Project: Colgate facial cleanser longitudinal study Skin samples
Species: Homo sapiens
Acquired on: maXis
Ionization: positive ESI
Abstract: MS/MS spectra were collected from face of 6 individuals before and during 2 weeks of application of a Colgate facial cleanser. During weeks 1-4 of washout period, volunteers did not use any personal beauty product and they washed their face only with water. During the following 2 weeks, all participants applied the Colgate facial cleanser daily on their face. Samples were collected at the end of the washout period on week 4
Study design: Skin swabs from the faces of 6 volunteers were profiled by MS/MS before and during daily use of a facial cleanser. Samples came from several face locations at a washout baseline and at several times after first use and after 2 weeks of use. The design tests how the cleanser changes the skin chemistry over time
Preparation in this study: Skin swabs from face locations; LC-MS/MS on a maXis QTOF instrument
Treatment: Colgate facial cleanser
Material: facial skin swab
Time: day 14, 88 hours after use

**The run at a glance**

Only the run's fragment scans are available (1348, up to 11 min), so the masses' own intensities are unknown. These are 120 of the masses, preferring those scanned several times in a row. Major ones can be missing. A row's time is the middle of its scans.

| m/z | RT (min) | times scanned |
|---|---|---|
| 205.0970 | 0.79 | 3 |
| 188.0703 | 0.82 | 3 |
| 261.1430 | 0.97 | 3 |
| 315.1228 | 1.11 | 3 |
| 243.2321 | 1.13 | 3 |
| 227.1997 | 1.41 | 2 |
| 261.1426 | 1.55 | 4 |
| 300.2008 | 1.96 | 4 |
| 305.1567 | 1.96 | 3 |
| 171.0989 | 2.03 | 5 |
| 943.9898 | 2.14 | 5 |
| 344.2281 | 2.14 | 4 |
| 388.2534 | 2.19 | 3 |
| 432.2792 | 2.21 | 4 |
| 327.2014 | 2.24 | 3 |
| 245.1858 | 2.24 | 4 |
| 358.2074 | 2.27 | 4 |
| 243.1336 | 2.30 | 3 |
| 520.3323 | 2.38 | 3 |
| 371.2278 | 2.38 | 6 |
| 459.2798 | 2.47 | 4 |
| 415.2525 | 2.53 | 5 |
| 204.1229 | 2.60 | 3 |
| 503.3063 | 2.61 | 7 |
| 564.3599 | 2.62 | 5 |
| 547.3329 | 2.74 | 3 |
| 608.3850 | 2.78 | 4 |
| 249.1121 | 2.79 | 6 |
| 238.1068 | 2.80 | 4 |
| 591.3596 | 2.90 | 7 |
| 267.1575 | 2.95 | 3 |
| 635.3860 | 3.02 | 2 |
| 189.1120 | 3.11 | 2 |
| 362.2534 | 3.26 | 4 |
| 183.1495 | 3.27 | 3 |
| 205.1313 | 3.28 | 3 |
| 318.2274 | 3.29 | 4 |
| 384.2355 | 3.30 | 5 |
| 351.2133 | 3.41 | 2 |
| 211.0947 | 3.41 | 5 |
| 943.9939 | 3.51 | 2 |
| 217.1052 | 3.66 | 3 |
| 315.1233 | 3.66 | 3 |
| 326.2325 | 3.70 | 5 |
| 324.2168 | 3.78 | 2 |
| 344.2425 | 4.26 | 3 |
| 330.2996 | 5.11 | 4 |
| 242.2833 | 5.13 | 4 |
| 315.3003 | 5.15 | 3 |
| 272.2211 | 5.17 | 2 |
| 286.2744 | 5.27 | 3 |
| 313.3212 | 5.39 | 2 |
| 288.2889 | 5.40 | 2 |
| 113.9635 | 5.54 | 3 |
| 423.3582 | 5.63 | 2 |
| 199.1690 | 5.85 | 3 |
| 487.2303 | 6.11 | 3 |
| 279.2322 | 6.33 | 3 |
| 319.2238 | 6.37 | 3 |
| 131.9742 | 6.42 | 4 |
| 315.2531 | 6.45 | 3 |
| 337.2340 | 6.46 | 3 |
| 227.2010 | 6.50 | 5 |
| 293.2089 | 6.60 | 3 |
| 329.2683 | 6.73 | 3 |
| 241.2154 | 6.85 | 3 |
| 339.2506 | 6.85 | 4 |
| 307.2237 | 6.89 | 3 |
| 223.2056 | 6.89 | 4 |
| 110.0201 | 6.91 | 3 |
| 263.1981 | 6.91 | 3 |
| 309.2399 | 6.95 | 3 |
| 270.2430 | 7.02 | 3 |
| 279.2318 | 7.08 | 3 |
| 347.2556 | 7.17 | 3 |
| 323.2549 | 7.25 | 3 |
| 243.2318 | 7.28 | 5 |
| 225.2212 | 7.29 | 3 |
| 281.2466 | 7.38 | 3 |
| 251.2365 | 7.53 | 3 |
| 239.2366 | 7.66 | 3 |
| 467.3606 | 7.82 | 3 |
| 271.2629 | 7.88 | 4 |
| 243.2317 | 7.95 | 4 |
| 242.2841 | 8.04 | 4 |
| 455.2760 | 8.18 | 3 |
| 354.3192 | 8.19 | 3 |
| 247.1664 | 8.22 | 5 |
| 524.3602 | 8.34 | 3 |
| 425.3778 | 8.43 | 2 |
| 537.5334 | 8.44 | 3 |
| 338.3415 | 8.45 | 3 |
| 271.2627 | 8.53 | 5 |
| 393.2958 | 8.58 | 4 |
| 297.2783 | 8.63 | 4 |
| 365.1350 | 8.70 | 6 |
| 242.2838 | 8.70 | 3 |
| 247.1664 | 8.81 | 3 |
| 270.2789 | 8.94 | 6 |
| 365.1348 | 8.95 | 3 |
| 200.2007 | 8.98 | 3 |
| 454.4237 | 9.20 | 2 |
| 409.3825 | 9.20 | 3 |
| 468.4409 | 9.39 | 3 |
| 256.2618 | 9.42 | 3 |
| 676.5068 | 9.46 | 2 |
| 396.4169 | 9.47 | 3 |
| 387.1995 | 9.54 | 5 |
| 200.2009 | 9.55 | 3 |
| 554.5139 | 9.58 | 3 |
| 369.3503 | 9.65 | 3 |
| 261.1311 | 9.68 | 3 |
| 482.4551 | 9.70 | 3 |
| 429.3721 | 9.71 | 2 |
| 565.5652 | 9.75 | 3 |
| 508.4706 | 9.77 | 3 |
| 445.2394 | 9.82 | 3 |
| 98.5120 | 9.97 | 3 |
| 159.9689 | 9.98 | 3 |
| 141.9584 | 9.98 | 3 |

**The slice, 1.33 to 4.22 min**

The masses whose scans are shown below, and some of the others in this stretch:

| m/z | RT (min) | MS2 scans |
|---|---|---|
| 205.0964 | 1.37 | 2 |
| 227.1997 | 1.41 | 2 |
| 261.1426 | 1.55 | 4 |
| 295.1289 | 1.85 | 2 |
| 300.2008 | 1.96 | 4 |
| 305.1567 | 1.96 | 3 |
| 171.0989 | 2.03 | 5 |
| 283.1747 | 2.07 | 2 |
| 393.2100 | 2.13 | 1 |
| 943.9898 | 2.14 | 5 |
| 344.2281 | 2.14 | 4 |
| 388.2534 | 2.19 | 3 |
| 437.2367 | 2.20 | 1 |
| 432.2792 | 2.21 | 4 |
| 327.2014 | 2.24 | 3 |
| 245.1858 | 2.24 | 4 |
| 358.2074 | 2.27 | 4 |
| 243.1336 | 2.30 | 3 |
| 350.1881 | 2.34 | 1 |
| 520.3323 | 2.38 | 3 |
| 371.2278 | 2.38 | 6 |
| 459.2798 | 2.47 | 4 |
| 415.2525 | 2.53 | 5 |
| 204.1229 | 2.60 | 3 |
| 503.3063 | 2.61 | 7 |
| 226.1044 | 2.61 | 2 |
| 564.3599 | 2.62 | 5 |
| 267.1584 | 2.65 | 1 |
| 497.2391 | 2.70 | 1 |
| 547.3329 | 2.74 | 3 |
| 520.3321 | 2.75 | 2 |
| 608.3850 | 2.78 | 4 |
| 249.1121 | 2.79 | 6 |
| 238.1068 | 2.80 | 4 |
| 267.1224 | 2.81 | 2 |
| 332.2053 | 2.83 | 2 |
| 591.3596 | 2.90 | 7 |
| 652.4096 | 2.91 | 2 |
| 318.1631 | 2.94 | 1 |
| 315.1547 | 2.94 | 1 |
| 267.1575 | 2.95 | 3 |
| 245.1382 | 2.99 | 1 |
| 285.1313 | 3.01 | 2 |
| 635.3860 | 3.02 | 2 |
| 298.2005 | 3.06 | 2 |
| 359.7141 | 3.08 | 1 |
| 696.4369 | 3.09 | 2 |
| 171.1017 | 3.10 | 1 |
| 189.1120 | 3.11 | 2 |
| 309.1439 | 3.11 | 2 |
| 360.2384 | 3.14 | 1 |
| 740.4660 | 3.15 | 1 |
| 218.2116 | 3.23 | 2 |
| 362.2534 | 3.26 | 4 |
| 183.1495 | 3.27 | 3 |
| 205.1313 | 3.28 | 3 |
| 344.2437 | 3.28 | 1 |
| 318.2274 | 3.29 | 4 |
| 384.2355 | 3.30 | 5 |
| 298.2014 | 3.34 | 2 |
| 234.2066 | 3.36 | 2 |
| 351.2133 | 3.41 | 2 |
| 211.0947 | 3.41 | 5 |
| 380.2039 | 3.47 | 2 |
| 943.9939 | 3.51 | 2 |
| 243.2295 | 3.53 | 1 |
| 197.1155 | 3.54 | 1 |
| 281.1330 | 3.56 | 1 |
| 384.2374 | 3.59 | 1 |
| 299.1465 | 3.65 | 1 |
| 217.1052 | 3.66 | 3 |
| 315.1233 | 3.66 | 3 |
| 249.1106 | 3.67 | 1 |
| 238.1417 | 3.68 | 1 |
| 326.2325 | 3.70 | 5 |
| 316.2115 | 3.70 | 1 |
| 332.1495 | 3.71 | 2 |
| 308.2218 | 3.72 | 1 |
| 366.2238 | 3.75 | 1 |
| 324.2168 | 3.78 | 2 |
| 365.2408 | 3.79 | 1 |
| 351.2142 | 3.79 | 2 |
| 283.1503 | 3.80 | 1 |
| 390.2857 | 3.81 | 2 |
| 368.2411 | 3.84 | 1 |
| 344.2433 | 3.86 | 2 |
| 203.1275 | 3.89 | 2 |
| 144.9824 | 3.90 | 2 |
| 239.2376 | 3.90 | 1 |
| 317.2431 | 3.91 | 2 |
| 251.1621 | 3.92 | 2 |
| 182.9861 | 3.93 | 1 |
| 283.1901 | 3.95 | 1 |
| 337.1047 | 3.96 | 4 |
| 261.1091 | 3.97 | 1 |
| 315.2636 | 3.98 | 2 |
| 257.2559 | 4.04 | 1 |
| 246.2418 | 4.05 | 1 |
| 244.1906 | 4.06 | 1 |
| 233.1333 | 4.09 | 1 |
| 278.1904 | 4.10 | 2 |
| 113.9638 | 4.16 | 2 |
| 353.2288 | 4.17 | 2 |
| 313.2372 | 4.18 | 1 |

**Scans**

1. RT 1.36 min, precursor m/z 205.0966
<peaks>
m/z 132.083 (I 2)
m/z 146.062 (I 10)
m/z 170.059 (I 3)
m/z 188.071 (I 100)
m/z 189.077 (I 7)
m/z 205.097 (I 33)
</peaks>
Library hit: Tryptophan; C11H12N2O2; [M+H]+; NC(Cc1c[nH]c2ccccc12)C(=O)O. The isomer O=C(O)CNCc1c[nH]c2ccccc12 fits about as well. Class: Organoheterocyclic compounds > Indoles and derivatives.
Peaks:
205.097 C11H13N2O2+ precursor
188.071 C11H10NO2+ (NH3 lost)
170.059 C11H8NO+ (H2O + NH3 lost)

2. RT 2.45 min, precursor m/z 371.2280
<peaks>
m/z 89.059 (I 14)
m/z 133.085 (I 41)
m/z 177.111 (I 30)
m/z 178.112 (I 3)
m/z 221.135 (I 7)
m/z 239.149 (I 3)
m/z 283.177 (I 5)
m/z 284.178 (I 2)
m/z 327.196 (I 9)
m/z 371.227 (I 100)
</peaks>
Composition C16H35O9+; not identified further. Likely class: Organooxygen compounds. Possibly formed in the source.
Peaks:
371.227 C16H35O9+ precursor
239.149 C10H23O6+
177.111 C8H17O4+
133.085 C6H13O3+
89.059 C4H9O2+

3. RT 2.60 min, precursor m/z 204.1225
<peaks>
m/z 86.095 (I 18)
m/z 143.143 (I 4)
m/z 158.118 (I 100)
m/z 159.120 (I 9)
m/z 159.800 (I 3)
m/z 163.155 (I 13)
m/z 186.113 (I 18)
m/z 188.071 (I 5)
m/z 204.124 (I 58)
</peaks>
Composition C9H18NO4+; not identified further.
Peaks:
204.124 C9H18NO4+ precursor
186.113 C9H16NO3+ (H2O lost)
158.118 C8H16NO2+ (CH2O2 lost)
86.095 C5H12N+

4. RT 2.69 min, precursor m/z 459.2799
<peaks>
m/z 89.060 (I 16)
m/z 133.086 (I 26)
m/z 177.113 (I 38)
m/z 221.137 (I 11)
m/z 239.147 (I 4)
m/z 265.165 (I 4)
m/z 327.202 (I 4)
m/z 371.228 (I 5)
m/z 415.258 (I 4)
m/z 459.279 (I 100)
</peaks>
C20H42O11, seen as [M+H]+. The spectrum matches decaethylene glycol, C(COCCOCCOCCOCCO)OCCOCCOCCOCCOCCO (MSI level 2).
Peaks:
459.279 C20H43O11+ precursor
371.228 C16H35O9+ (*OCCOCCOCCOCCOCCOCCOCCOCCO)
327.202 C14H31O8+ (*OCCOCCOCCOCCOCCOCCOCCO)
265.165 C12H25O6+ (*CCOCCOCCOCCOCCOCCO)
239.147 C10H23O6+ (*OCCOCCOCCOCCOCCO)
221.137 C10H21O5+ (*CCOCCOCCOCCOCCO)
177.113 C8H17O4+ (*CCOCCOCCOCCO)
133.086 C6H13O3+ (*CCOCCOCCO)
89.060 C4H9O2+ (*CCOCCO)

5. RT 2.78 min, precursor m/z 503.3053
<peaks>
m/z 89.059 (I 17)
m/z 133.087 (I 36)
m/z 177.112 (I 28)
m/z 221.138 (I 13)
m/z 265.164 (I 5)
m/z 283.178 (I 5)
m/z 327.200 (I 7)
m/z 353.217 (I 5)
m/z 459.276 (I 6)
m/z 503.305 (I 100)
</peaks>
Tentative: undecaethylene glycol (C22H46O12, [M+H]+), OCCOCCOCCOCCOCCOCCOCCOCCOCCOCCOCCO, or a close isomer.
Peaks:
503.305 C22H47O12+ precursor
327.200 C14H31O8+
265.164 C12H25O6+
221.138 C10H21O5+
177.112 C8H17O4+
133.087 C6H13O3+
89.059 C4H9O2+

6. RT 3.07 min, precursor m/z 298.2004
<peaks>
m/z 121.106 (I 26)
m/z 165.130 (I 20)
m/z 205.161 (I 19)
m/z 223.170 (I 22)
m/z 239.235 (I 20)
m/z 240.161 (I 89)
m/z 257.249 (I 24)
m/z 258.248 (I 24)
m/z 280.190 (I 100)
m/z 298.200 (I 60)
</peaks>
Composition C16H28NO4+; not identified further.
Peaks:
298.200 C16H28NO4+ precursor
280.190 C16H26NO3+ (H2O lost)
240.161 C13H22NO3+ (C3H6O lost)
223.170 C14H23O2+ (C2H5NO2 lost)

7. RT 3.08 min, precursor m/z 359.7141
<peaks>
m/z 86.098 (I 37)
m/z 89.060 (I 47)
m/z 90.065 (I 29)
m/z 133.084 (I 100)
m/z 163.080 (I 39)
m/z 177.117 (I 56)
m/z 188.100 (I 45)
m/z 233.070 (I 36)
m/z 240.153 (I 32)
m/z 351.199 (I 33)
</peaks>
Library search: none. No formula scored well. Low-mass fragments fit 89.060 C4H9O2+. Commonly read as 89.060 (polyethylene glycol unit), though other structures fit.

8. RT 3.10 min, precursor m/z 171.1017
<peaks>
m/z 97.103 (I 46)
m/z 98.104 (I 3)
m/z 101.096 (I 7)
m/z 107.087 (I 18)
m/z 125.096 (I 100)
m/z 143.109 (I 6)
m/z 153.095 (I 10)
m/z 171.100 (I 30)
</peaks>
Composition C9H15O3+; not identified further.
Peaks:
171.100 C9H15O3+ precursor
125.096 C8H13O+ (CH2O2 lost)
107.087 C8H11+ (CH2O2 + H2O lost)
101.096 C6H13O+ (C3H2O2 lost)

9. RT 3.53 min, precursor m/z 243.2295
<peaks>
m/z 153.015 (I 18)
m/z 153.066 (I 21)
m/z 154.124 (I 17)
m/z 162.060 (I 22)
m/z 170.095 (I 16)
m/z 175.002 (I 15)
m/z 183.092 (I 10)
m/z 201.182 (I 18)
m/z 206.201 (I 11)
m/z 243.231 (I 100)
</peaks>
Best ion formula, uncertain: C15H31O2+. A better scan would help confirm this. Some main peaks are unassigned, so the spectrum may be mixed.

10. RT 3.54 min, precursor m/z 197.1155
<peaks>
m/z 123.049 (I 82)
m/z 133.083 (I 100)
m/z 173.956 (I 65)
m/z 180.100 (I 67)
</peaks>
Best ion formula, uncertain: C9H18NaO3+. Another ion of the same compound would help confirm this.

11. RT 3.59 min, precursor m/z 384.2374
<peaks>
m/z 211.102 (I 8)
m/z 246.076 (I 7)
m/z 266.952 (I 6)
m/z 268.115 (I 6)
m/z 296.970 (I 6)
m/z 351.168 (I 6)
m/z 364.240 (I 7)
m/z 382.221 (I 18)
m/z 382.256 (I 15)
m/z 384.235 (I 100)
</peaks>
Best ion formula, uncertain: C20H34NO6+. Another ion of the same compound would help confirm this.

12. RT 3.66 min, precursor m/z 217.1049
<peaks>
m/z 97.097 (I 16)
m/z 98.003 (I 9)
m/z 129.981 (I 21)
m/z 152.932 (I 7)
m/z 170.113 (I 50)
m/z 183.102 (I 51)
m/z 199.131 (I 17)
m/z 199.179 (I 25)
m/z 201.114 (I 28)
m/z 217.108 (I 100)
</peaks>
Best ion formula, uncertain: C10H17O5+. A better scan would help confirm this.

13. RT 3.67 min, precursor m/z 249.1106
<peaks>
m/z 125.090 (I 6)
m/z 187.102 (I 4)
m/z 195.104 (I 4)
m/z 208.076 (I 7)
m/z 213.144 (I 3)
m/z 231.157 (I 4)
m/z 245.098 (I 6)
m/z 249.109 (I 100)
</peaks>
Best ion formula, uncertain: C12H18NaO4+. A better scan would help confirm this.

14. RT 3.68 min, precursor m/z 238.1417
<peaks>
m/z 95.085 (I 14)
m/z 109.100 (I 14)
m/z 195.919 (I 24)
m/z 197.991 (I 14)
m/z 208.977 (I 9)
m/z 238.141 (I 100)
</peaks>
Composition C11H21NNaO3+; not identified further. Another ion of the same compound would help confirm this.

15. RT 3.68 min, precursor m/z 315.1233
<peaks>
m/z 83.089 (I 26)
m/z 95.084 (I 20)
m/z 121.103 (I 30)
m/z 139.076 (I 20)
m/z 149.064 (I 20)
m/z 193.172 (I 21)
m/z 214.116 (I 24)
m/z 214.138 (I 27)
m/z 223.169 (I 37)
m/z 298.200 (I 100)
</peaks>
Best ion formula, uncertain: C18H19O5+. A better scan would help confirm this. Some main peaks are unassigned, so the spectrum may be mixed.

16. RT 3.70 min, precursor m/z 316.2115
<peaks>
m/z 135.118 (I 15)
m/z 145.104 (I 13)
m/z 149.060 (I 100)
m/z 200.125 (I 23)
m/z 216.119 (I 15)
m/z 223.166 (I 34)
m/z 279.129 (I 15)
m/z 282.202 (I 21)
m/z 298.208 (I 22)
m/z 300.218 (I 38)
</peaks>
Best ion formula, uncertain: C16H30NO5+. A better scan would help confirm this. Some main peaks are unassigned, so the spectrum may be mixed.

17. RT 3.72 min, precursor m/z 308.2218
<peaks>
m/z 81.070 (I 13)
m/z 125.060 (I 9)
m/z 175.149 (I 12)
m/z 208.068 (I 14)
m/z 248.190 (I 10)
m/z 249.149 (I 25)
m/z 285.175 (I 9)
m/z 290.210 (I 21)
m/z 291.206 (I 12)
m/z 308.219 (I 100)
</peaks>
Composition C18H30NO3+; not identified further.

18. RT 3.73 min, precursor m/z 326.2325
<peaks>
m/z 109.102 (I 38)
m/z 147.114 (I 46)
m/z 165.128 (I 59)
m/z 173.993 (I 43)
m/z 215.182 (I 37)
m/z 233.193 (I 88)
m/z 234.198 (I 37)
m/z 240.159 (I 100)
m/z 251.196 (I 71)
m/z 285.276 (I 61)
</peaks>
Best ion formula, uncertain: C18H32NO4+.

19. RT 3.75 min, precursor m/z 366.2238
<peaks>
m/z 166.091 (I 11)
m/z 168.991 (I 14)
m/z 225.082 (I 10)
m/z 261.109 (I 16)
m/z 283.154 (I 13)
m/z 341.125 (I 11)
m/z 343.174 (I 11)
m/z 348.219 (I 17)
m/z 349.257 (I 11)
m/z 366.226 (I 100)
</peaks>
Best ion formula, uncertain: C20H32NO5+. A better scan would help confirm this.

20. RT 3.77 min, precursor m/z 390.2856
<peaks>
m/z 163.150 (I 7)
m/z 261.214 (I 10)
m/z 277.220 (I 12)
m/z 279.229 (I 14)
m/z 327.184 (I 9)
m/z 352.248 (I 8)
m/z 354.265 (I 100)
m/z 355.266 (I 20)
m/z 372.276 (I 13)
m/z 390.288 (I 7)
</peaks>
Best ion formula, uncertain: C20H40NO6+. A better scan would help confirm this.
Ranked candidates for C20H39NO6 [M+H]+:
sphingofungin B, CCCCCCC(O)CCCCCCC=CC(O)C(O)C(O)C(N)C(=O)O (0.10)
something else (0.90)
Peaks:
390.288 C20H40NO6+ precursor
372.276 C20H38NO5+ (H2O lost)
354.265 C20H36NO4+ (2 H2O lost)
279.229 C18H31O2+

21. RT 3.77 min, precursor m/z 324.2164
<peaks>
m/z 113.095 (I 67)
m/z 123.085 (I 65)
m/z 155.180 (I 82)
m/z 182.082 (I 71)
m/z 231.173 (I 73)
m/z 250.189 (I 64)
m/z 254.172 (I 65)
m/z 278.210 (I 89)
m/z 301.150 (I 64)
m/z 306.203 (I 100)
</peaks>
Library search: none. No formula scored well. Losses from the precursor: CH2O2 to 278.210. Low-mass fragments fit 155.180 C11H23+.

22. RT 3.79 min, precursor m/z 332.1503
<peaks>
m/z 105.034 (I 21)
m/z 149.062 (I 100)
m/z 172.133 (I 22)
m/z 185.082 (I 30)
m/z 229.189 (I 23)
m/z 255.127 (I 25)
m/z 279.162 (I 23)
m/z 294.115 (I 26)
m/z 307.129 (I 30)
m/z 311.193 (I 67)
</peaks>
Composition C18H22NO5+; not identified further. A better scan would help confirm this. Some main peaks are unassigned, so the spectrum may be mixed.

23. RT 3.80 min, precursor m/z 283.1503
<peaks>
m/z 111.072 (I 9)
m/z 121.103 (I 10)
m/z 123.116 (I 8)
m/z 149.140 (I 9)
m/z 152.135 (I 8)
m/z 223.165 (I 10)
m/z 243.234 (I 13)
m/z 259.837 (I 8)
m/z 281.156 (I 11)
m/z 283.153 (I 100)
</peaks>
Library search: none. No formula scored well. Low-mass fragments fit 149.140 C5H17N4O+, 123.116 C9H15+.

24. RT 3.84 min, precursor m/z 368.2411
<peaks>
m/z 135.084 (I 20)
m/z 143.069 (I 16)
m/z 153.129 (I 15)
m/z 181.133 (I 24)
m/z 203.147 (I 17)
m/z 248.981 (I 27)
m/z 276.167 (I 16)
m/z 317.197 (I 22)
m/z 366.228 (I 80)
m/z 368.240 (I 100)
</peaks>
Best ion formula, uncertain: C18H35NNaO5+. Another ion of the same compound would help confirm this.

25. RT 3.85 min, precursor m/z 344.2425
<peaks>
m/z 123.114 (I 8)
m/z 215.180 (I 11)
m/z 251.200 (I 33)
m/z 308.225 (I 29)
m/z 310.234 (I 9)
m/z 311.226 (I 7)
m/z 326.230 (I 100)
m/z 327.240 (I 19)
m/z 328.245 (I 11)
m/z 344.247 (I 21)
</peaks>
Composition C18H34NO5+; not identified further.
Peaks:
344.247 C18H34NO5+ precursor
326.230 C18H32NO4+ (H2O lost)
251.200 C16H27O2+ (C2H7NO3 lost)
215.180 C16H23+

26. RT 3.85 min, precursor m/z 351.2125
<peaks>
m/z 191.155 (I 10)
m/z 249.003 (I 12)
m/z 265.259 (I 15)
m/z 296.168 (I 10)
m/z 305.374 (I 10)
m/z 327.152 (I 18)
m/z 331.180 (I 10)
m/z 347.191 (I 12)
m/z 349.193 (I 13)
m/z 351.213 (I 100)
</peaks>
Best ion formula, uncertain: C18H32NaO5+. Another ion of the same compound would help confirm this.

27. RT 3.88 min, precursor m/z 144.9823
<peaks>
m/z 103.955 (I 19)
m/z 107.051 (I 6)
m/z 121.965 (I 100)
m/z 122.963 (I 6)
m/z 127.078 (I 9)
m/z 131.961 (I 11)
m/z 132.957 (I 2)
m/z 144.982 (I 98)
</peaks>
Likely inorganic or metal-containing ion.

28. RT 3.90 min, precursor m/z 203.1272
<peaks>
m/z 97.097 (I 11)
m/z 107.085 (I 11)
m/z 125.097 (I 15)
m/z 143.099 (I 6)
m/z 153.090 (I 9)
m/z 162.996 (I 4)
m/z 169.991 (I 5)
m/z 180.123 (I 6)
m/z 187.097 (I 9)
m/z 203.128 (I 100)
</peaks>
C10H19O4+; most likely C10H18O4 as [M+H]+. No structure assigned.

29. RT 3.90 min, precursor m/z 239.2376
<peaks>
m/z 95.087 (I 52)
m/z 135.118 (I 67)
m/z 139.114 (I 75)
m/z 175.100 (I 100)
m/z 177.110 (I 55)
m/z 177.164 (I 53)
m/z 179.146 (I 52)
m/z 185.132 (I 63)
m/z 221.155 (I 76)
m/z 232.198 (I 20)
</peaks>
Best ion formula, uncertain: C16H31O+.

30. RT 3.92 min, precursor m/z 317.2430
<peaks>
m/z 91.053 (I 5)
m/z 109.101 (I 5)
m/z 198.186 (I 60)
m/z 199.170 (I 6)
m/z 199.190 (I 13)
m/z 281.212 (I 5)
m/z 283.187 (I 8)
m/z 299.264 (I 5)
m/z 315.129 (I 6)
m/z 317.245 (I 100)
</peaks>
Likely 2-[2-(decanoylamino)ethyl-(2-hydroxyethyl)amino]acetic acid, CCCCCCCCCC(=O)NCCN(CCO)CC(=O)O (C16H32N2O4, [M+H]+). Likely class: Carboxylic acids and derivatives. A better scan would help confirm this.
Ranked candidates for C16H32N2O4 [M+H]+:
2-[2-(decanoylamino)ethyl-(2-hydroxyethyl)amino]acetic acid, CCCCCCCCCC(=O)NCCN(CCO)CC(=O)O (0.72)
something else (0.28)
Peaks:
317.245 C16H33N2O4+ precursor
199.170 C12H23O2+
198.186 C12H24NO+ (*CCNC(=O)CCCCCCCCC)
109.101 C8H13+
91.053 C7H7+

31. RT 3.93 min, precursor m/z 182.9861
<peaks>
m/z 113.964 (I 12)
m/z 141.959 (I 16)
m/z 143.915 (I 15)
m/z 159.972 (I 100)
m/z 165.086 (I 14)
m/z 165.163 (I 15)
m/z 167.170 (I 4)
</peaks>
Likely inorganic or metal-containing ion.

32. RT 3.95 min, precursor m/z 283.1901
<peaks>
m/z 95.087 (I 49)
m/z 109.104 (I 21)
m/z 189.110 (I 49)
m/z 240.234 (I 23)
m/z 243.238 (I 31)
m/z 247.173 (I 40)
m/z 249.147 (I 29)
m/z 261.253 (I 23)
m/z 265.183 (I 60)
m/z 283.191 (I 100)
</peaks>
Best ion formula, uncertain: C16H27O4+. Some main peaks are unassigned, so the spectrum may be mixed.

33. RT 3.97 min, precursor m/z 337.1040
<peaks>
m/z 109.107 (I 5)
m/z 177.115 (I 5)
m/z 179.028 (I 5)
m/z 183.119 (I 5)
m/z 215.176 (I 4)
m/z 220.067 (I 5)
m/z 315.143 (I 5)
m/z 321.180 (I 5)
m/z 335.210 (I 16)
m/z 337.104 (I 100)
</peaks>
Best ion formula, uncertain: C18H18NaO5+. Another ion of the same compound would help confirm this.

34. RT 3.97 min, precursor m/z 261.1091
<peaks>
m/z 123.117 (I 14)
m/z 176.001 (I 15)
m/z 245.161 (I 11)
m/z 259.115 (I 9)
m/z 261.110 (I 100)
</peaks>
Best ion formula, uncertain: C13H18NaO4+. A better scan would help confirm this.

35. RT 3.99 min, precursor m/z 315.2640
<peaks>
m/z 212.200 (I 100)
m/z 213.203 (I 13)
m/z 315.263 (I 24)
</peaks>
[M+H]+ of C17H34N2O3; best candidate, uncertain: 2-[3-(decanoylamino)propyl-dimethylazaniumyl]acetate, CCCCCCCCCC(=O)NCCC[N+](C)(C)CC(=O)[O-].
Ranked candidates for C17H34N2O3 [M+H]+:
2-[3-(decanoylamino)propyl-dimethylazaniumyl]acetate, CCCCCCCCCC(=O)NCCC[N+](C)(C)CC(=O)[O-] (0.54)
something else (0.46)
Peaks:
315.263 C17H35N2O3+ precursor
212.200 C13H26NO+

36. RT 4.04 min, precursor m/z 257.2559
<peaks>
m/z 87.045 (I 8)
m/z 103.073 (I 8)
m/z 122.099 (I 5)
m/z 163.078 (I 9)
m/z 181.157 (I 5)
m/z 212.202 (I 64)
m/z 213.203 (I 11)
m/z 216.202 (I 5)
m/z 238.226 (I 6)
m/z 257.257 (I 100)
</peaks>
[M+H]+ of C15H32N2O; best candidate, uncertain: N-[3-(dimethylamino)propyl]decanamide, CCCCCCCCCC(=O)NCCCN(C)C. A better scan would help confirm this.
Ranked candidates for C15H32N2O [M+H]+:
N-[3-(dimethylamino)propyl]decanamide, CCCCCCCCCC(=O)NCCCN(C)C (0.64)
something else (0.36)
Peaks:
257.257 C15H33N2O+ precursor
212.202 C13H26NO+ (C2H7N lost)

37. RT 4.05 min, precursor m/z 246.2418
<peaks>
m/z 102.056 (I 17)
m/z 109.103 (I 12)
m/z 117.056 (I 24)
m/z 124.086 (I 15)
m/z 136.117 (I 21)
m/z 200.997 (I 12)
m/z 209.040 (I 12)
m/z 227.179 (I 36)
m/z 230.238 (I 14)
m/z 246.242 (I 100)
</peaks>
Composition C14H32NO2+; not identified further. A better scan would help confirm this. Some main peaks are unassigned, so the spectrum may be mixed.

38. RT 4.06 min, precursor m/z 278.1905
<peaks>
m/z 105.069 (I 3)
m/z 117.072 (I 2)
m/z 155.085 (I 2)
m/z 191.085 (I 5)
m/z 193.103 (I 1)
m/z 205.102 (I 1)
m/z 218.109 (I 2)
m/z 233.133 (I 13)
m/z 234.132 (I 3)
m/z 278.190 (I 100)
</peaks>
Composition C20H24N+; not identified further. A better scan would help confirm this.
Peaks:
278.190 C20H24N+ precursor
233.133 C18H17+ (C2H7N lost)
205.102 C16H13+ (C4H11N lost)
191.085 C15H11+ (C5H13N lost)
155.085 C12H11+
105.069 C8H9+

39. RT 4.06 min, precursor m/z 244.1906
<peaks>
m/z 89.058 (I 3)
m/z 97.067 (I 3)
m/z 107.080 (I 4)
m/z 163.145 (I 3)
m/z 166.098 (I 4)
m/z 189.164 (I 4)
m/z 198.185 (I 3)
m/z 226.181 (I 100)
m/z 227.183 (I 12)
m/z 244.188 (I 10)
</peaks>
[M+H]+ of C13H25NO3; a weak lead is N-Undecanoylglycine, CCCCCCCCCCC(=O)NCC(=O)O or something close to it. A better scan would help confirm this.
Peaks:
244.188 C13H26NO3+ precursor
226.181 C13H24NO2+ (H2O lost)

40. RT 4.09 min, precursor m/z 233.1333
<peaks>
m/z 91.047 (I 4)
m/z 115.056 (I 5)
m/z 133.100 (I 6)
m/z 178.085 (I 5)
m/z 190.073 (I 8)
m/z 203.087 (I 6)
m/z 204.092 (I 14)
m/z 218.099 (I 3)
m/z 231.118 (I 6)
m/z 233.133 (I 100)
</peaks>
Composition C18H17+; not identified further. A better scan would help confirm this.

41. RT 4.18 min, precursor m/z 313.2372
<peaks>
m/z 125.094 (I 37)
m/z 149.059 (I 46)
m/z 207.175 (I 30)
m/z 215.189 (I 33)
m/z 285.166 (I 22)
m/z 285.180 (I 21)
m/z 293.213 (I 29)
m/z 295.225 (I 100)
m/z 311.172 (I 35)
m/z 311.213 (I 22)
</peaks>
C18H33O4+; most likely C18H32O4 as [M+H]+. No structure assigned. Some main peaks are unassigned, so the spectrum may be mixed.

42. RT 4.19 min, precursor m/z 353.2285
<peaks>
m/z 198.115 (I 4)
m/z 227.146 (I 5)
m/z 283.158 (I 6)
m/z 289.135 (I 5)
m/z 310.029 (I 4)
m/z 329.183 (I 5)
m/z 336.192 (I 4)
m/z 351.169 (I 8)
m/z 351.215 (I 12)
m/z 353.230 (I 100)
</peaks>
Best ion formula, uncertain: C20H33O5+. A better scan would help confirm this.

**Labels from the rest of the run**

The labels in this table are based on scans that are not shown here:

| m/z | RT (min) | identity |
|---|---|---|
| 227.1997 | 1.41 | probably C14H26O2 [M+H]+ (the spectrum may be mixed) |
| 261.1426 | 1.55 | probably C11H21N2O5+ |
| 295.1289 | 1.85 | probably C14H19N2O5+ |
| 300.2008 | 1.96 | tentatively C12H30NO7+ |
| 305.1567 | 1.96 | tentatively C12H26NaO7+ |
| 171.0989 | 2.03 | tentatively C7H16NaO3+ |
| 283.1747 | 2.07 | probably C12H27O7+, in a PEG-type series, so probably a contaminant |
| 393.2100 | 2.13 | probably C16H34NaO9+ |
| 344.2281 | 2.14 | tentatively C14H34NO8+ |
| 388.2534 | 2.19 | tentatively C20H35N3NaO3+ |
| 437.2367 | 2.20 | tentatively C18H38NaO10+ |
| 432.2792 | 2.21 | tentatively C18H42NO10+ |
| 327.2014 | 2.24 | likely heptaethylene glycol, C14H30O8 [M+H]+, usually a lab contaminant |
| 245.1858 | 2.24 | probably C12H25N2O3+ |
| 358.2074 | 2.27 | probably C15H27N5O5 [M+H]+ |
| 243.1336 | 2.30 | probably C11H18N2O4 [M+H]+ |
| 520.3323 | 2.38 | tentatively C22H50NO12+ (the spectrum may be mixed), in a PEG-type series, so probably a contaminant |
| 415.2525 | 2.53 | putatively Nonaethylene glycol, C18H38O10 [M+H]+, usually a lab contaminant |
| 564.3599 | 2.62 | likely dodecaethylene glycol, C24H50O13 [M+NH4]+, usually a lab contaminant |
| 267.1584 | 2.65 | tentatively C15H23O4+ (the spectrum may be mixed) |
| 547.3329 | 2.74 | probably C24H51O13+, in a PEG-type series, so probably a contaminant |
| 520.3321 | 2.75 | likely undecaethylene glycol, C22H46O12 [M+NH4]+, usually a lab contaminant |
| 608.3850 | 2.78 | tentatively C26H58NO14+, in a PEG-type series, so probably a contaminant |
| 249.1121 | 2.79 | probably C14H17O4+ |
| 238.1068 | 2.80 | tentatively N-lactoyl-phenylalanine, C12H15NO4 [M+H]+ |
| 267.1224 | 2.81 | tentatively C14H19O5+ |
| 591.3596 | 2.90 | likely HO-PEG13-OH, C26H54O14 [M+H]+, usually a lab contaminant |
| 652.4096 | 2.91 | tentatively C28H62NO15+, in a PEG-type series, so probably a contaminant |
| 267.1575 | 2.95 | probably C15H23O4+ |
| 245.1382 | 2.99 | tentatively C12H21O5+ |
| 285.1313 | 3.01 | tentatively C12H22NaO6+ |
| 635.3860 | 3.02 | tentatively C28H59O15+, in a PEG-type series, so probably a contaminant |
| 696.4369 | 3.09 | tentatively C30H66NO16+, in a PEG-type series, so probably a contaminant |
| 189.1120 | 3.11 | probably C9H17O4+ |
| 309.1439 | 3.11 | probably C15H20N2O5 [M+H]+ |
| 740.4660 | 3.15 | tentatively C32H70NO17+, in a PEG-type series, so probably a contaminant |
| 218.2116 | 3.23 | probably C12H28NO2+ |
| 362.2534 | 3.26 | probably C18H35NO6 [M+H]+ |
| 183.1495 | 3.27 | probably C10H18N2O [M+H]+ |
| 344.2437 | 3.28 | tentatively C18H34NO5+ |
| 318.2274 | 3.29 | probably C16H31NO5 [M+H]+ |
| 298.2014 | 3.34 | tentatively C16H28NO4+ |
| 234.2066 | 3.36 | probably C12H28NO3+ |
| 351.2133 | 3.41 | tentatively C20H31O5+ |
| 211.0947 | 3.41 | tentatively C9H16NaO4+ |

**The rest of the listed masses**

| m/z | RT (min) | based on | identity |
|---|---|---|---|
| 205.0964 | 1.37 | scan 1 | putatively Tryptophan or an isomer, C11H12N2O2 [M+H]+ |
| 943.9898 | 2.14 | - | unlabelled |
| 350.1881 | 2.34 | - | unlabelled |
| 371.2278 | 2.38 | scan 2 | C16H35O9+, in a PEG-type series, so probably a contaminant |
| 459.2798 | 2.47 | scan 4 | putatively decaethylene glycol, C20H42O11 [M+H]+, usually a lab contaminant |
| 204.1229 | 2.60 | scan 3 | C9H18NO4+ |
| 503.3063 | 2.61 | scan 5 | tentatively undecaethylene glycol or an isomer, C22H46O12 [M+H]+, usually a lab contaminant |
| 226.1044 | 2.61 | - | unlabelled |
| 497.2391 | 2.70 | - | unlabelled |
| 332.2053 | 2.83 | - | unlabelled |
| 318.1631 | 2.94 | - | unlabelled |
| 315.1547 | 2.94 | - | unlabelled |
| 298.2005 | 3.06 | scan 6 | C16H28NO4+ |
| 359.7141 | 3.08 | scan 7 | unlabelled |
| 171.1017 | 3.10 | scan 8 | C9H15O3+ |
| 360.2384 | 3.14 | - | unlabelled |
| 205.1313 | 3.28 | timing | probably [M+Na]+ of the molecule that gives 183.1495 (C10H18N2O) |
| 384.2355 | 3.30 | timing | probably [M+Na]+ of the molecule that gives 362.2534 (C18H35NO6) |
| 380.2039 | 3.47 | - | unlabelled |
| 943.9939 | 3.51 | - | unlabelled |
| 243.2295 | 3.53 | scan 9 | tentatively C15H31O2+ (the spectrum may be mixed) |
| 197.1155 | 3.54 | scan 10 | tentatively C9H18NaO3+ |
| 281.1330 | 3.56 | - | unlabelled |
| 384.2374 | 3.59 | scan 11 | tentatively C20H34NO6+ |
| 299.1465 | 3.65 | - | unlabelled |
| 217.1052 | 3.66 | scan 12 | tentatively C10H17O5+ |
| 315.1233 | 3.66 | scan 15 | tentatively C18H19O5+ (the spectrum may be mixed) |
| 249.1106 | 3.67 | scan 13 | tentatively C12H18NaO4+ |
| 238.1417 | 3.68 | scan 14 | probably C11H21NNaO3+ |
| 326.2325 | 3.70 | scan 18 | tentatively C18H32NO4+ |
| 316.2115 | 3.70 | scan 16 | tentatively C16H30NO5+ (the spectrum may be mixed) |
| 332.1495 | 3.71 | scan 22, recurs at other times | probably C18H22NO5+ (the spectrum may be mixed) (perhaps background, or a peak's tail) |
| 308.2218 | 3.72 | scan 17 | probably C18H30NO3+ |
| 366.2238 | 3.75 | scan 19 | tentatively C20H32NO5+ |
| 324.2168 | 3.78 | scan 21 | unlabelled |
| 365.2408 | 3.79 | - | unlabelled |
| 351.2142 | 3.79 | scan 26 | tentatively C18H32NaO5+ |
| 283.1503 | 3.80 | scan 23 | unlabelled |
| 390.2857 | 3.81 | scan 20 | tentatively C20H40NO6+ |
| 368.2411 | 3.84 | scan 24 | tentatively C18H35NNaO5+ |
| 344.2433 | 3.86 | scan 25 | C18H34NO5+ |
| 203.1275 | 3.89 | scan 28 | probably C10H18O4 [M+H]+ |
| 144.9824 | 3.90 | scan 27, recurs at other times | probably an inorganic or metal-containing ion (perhaps background, or a peak's tail) |
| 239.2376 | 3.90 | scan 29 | tentatively C16H31O+ |
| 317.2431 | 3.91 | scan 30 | likely 2-[2-(decanoylamino)ethyl-(2-hydroxyethyl)amino]acetic acid, C16H32N2O4 [M+H]+, usually a lab contaminant |
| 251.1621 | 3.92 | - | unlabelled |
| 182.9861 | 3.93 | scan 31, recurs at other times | probably an inorganic or metal-containing ion (perhaps background, or a peak's tail) |
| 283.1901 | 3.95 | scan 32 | tentatively C16H27O4+ (the spectrum may be mixed) |
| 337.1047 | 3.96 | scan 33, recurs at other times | tentatively C18H18NaO5+ (perhaps background, or a peak's tail) |
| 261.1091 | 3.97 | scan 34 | tentatively C13H18NaO4+ |
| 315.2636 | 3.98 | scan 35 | tentatively 2-[3-(decanoylamino)propyl-dimethylazaniumyl]acetate, C17H34N2O3 [M+H]+, usually a lab contaminant |
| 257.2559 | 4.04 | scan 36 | tentatively N-[3-(dimethylamino)propyl]decanamide, C15H32N2O [M+H]+, usually a lab contaminant |
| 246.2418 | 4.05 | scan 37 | probably C14H32NO2+ (the spectrum may be mixed) |
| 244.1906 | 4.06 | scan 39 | tentatively N-Undecanoylglycine or an isomer, C13H25NO3 [M+H]+ |
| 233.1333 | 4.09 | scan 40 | probably C18H17+ |
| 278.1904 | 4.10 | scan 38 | probably C20H24N+ |
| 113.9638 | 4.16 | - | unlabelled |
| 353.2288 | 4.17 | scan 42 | tentatively C20H33O5+ |
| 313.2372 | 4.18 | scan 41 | probably C18H32O4 [M+H]+ (the spectrum may be mixed) |

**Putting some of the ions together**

- At 3.26 min, 2 masses probably come from one molecule, C18H35NO6: 362.2534 [M+H]+ and 384.2355 [M+Na]+.
- At 3.27 min, 2 masses probably come from one molecule, C10H18N2O: 183.1495 [M+H]+ and 205.1313 [M+Na]+.